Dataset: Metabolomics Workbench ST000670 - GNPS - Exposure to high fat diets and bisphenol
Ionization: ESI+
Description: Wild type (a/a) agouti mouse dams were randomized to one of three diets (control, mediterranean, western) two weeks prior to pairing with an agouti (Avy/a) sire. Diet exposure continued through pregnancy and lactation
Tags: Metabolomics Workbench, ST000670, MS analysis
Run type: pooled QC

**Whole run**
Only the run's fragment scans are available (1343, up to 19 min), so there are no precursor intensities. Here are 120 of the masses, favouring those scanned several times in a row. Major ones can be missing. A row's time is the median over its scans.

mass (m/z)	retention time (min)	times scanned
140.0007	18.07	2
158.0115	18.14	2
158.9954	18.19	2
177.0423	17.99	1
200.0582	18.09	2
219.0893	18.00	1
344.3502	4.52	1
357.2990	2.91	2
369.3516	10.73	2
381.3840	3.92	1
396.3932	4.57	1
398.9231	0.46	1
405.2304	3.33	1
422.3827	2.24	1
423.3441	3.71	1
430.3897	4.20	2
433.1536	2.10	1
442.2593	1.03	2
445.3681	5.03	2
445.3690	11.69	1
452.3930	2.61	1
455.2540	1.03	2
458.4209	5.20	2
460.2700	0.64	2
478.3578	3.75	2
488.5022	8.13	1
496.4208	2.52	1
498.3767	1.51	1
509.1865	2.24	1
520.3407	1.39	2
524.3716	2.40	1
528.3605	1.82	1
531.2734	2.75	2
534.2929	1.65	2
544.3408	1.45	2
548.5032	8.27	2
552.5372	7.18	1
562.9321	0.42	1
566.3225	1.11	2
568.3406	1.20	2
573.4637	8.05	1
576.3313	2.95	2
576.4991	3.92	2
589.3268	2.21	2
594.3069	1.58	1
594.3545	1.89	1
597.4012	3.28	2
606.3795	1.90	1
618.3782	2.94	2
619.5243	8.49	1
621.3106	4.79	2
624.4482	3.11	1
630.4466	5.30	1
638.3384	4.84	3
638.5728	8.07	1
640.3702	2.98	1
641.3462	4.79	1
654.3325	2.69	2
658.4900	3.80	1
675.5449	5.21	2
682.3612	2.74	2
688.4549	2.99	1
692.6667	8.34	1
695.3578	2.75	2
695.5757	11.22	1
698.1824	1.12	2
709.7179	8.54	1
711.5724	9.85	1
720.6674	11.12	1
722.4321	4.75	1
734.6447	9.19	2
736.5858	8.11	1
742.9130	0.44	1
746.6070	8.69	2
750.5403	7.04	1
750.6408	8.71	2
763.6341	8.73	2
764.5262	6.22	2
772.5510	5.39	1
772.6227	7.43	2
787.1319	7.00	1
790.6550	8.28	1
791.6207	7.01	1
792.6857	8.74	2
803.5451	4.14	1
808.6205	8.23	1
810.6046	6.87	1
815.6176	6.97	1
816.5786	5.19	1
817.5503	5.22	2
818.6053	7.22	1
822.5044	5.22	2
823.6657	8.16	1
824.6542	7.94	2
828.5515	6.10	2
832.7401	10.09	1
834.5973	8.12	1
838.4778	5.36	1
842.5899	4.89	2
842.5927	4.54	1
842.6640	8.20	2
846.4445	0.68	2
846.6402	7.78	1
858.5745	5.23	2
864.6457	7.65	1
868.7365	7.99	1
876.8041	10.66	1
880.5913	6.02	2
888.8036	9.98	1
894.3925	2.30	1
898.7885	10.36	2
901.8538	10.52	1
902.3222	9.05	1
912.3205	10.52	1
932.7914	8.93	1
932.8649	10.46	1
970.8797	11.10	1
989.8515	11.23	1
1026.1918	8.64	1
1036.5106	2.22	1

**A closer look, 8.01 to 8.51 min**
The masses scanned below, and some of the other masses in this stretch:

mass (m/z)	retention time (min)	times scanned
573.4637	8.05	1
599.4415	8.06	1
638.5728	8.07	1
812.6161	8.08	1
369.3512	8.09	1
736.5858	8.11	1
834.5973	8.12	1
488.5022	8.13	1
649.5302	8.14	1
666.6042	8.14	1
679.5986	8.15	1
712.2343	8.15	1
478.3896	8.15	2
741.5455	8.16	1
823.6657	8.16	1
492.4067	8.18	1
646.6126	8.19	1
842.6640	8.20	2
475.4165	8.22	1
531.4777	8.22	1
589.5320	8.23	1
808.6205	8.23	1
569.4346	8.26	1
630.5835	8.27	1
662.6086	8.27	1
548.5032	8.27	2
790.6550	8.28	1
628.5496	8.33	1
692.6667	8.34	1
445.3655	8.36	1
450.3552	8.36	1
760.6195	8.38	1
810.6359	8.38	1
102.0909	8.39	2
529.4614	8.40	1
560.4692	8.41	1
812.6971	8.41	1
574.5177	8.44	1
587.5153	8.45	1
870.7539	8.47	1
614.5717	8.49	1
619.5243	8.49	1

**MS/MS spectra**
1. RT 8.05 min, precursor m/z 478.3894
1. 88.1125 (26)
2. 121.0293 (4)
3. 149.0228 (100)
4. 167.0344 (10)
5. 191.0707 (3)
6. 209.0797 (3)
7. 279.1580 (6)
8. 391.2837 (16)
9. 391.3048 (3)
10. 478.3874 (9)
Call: Best ion formula, uncertain: C29H52NO4+.
Peaks: 478.3874 = C29H52NO4+ (precursor) | 391.2837 = C24H39O4+ (loss of C5H13N) | 279.1580 = C16H23O4+ | 167.0344 = C8H7O4+ | 149.0228 = C8H5O3+ | 121.0293 = C7H5O2+ | 88.1125 = C5H14N+

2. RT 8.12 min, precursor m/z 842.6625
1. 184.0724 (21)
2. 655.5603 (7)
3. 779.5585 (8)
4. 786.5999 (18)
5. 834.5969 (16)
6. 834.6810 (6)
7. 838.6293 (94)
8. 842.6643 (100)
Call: Best ion formula, uncertain: C48H93NO8P+.

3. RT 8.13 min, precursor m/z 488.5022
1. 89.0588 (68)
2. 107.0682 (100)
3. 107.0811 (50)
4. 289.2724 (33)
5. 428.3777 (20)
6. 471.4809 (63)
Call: Ion C30H66NO3+, likely [M+NH4]+ of C30H62O3; structure open.

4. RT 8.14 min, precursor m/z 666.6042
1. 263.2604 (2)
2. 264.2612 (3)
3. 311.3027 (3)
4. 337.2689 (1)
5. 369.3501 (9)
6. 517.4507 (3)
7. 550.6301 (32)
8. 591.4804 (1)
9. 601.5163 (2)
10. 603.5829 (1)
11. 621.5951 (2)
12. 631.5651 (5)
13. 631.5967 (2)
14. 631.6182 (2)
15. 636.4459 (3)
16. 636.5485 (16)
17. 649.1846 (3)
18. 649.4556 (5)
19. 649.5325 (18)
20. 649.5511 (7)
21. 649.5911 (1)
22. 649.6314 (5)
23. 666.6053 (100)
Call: Best ion formula, uncertain: C41H80NO5+.

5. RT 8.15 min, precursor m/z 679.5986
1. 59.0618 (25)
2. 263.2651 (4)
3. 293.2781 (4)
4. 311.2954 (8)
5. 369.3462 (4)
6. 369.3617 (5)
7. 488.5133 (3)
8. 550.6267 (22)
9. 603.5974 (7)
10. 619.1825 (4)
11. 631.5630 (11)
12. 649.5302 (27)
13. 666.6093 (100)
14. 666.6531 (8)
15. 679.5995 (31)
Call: Reads as inorganic or metal-containing ion. This scan alone may not settle the call.

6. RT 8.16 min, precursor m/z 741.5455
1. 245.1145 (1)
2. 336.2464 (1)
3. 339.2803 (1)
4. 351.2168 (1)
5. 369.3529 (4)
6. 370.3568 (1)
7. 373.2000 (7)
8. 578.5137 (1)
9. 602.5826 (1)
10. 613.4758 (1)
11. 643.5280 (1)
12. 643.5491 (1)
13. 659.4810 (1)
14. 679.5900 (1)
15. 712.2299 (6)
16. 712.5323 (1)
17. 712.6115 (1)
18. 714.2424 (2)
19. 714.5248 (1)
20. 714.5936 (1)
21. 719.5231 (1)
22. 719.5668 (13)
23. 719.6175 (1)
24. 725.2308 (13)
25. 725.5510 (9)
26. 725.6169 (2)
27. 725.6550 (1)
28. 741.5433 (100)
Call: Best ion formula, uncertain: C47H74NaO5+. This ion alone may not settle the call.

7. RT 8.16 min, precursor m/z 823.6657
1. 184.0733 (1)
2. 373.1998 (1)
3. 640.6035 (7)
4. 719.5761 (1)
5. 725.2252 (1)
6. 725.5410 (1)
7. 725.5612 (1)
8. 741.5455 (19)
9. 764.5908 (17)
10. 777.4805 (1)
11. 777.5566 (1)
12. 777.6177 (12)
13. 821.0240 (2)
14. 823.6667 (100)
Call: Best ion formula, uncertain: C46H93N2NaO6P+.
Peaks: 823.6667 = C46H93N2NaO6P+ (precursor) | 777.6177 = C45H87NaO6P+ (loss of CH6N2) | 764.5908 = C43H84NNaO6P+ (loss of C3H9N)

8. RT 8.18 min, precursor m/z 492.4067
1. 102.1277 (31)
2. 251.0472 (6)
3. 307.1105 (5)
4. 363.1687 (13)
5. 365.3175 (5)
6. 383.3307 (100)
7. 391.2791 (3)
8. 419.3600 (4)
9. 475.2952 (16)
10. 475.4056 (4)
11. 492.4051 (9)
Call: Composition C30H54NO4+; not identified further.
Peaks: 492.4051 = C30H54NO4+ (precursor) | 383.3307 = C27H43O+ | 365.3175 = C27H41+

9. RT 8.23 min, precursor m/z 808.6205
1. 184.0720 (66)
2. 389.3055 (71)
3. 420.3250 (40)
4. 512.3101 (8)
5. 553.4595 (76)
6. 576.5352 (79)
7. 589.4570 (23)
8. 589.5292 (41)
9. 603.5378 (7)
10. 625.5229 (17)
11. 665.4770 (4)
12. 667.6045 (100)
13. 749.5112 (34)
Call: Composition C47H87NO7P+; not identified further. Likely class: Glycerophospholipids.
Peaks: 667.6045 = C45H79O3+ | 625.5229 = C41H69O4+ | 603.5378 = C39H71O4+ | 589.5292 = C35H74O4P+ | 589.4570 = C33H66O6P+ | 576.5352 = C37H70NO3+ | 512.3101 = C27H47NO6P+ | 389.3055 = C25H41O3+ | 184.0720 = C5H15NO4P+

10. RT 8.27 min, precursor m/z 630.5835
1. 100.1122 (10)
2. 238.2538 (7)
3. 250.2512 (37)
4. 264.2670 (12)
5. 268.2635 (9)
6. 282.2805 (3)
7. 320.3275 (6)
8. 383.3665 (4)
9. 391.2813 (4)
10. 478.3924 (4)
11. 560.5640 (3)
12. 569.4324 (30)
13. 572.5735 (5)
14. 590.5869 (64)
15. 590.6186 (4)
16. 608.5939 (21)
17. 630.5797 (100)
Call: Ion C39H77NNaO3+, likely [M+Na]+ of C39H77NO3; structure open. Likely class: Sphingolipids.
Peaks: 630.5797 = C39H77NNaO3+ (precursor) | 320.3275 = C20H43NNa+ | 282.2805 = C18H36NO+ | 268.2635 = C17H34NO+ | 238.2538 = C16H32N+ | 100.1122 = C6H14N+

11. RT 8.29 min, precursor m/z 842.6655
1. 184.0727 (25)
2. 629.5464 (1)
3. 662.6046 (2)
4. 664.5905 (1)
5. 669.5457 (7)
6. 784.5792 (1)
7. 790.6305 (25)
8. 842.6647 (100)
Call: PC 40:2, C48H92NO8P, [M+H]+; phosphatidylcholine by its class-specific fragments.
Peaks: 842.6647 = C48H93NO8P+ (precursor) | 790.6305 = C44H89NO8P+ (loss of C4H4) | 784.5792 = C44H83NO8P+ (loss of C4H10) | 669.5457 = C36H78O8P+ | 629.5464 = C41H73O4+ | 184.0727 = C5H15NO4P+

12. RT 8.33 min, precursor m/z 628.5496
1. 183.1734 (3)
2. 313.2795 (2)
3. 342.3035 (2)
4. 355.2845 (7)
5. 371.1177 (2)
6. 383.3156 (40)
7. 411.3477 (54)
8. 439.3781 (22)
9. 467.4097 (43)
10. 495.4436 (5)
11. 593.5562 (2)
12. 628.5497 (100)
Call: [M+NH4]+ of TG 34:0, C37H70O6 (rule-based lipid annotation).
Peaks: 628.5497 = C37H74NO6+ (precursor) | 467.4097 = C29H55O4+ | 439.3781 = C27H51O4+ | 411.3477 = C25H47O4+ | 383.3156 = C23H43O4+ | 355.2845 = C21H39O4+ | 183.1734 = C12H23O+

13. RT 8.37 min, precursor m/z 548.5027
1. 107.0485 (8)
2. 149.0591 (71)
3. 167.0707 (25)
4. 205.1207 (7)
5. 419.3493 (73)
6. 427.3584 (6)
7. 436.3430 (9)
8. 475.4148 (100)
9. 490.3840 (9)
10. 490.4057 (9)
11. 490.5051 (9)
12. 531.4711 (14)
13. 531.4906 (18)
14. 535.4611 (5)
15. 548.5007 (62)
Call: Likely Irganox 1076, CCCCCCCCCCCCCCCCCCOC(=O)CCc1cc(C(C)(C)C)c(O)c(C(C)(C)C)c1 or a close isomer (C35H62O3, [M+NH4]+). Likely class: Fatty Acyls.
Peaks: 548.5007 = C35H66NO3+ (precursor) | 475.4148 = C31H55O3+ (loss of C4H11N) | 419.3493 = C27H47O3+ | 205.1207 = C13H17O2+ | 167.0707 = C9H11O3+ | 149.0591 = C9H9O2+ | 107.0485 = C7H7O+

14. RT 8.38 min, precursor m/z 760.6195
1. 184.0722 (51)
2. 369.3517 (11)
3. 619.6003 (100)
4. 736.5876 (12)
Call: Composition C43H87NO7P+; not identified further. Likely class: Glycerophospholipids.
Peaks: 619.6003 = C41H79O3+ | 369.3517 = C27H45+ | 184.0722 = C5H15NO4P+

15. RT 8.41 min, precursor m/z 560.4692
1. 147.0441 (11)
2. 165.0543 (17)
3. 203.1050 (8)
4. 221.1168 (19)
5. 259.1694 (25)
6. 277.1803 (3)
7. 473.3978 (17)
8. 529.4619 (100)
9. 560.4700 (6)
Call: Tentative formulas, best first: C35H62NO4+, score 0.81. If C35H62NO4+: fragment formulas: 473.3978 C31H53O3+, 259.1694 C17H23O2+, 221.1168 C13H17O3+, 203.1050 C13H15O2+, 165.0543 C9H9O3+, 147.0441 C9H7O2+.

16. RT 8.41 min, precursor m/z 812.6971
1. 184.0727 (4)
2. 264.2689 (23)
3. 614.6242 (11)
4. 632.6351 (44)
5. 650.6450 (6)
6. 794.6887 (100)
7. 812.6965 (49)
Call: Ion C48H94NO8+, likely [M+H]+ of C48H93NO8; structure open. Likely class: Sphingolipids.
Peaks: 812.6965 = C48H94NO8+ (precursor) | 794.6887 = C48H92NO7+ (loss of H2O) | 650.6450 = C42H84NO3+ | 632.6351 = C42H82NO2+ | 614.6242 = C42H80NO+ | 264.2689 = C18H34N+

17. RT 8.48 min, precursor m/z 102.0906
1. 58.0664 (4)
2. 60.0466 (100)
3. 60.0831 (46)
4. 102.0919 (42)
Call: Best ion formula, uncertain: C5H12NO+.

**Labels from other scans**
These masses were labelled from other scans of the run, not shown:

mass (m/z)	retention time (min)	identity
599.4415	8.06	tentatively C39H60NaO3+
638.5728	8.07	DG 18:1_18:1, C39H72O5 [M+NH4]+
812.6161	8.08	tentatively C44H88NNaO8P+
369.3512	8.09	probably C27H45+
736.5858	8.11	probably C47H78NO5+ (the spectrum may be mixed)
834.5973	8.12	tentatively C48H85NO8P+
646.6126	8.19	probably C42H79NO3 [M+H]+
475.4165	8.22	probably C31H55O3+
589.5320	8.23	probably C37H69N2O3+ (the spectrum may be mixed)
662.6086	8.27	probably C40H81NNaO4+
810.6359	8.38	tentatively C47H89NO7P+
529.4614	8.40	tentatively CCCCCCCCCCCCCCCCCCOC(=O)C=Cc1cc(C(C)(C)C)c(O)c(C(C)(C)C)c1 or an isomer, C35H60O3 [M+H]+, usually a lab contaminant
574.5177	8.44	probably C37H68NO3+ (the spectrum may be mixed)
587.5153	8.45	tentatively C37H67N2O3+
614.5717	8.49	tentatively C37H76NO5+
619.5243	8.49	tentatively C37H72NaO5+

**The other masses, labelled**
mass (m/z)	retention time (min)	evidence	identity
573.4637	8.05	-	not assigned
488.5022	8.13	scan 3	probably C30H62O3 [M+NH4]+
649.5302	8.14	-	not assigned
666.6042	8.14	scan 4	tentatively C41H80NO5+
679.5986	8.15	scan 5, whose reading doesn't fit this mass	not assigned
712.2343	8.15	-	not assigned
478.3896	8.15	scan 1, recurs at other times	tentatively C29H52NO4+ (perhaps background, or a peak's tail)
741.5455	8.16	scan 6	tentatively C47H74NaO5+
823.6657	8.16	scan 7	tentatively C46H93N2NaO6P+
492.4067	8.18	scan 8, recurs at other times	C30H54NO4+ (perhaps background, or a peak's tail)
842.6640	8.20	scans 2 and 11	PC 40:2, C48H92NO8P [M+H]+
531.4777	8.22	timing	probably [M+H]+ of the molecule that gives 548.5032 (likely Irganox 1076 or an isomer), usually a lab contaminant
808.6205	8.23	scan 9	C47H87NO7P+
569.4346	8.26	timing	probably [M+K]+ of the molecule that gives 548.5032 (likely Irganox 1076 or an isomer), usually a lab contaminant
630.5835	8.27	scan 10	probably C39H77NO3 [M+Na]+
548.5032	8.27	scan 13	likely Irganox 1076 or an isomer, C35H62O3 [M+NH4]+, usually a lab contaminant
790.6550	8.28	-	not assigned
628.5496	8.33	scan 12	TG 34:0, C37H70O6 [M+NH4]+
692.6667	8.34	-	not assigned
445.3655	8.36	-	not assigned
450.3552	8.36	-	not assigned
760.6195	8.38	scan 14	C43H87NO7P+
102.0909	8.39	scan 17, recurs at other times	tentatively C5H12NO+ (perhaps background, or a peak's tail)
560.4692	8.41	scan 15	not assigned
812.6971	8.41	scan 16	probably C48H93NO8 [M+H]+
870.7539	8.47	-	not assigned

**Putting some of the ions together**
- At 8.27 min, 3 masses probably come from one molecule, likely Irganox 1076 or an isomer (C35H62O3), usually a lab contaminant: 548.5032 [M+NH4]+, 531.4777 [M+H]+ and 569.4346 [M+K]+.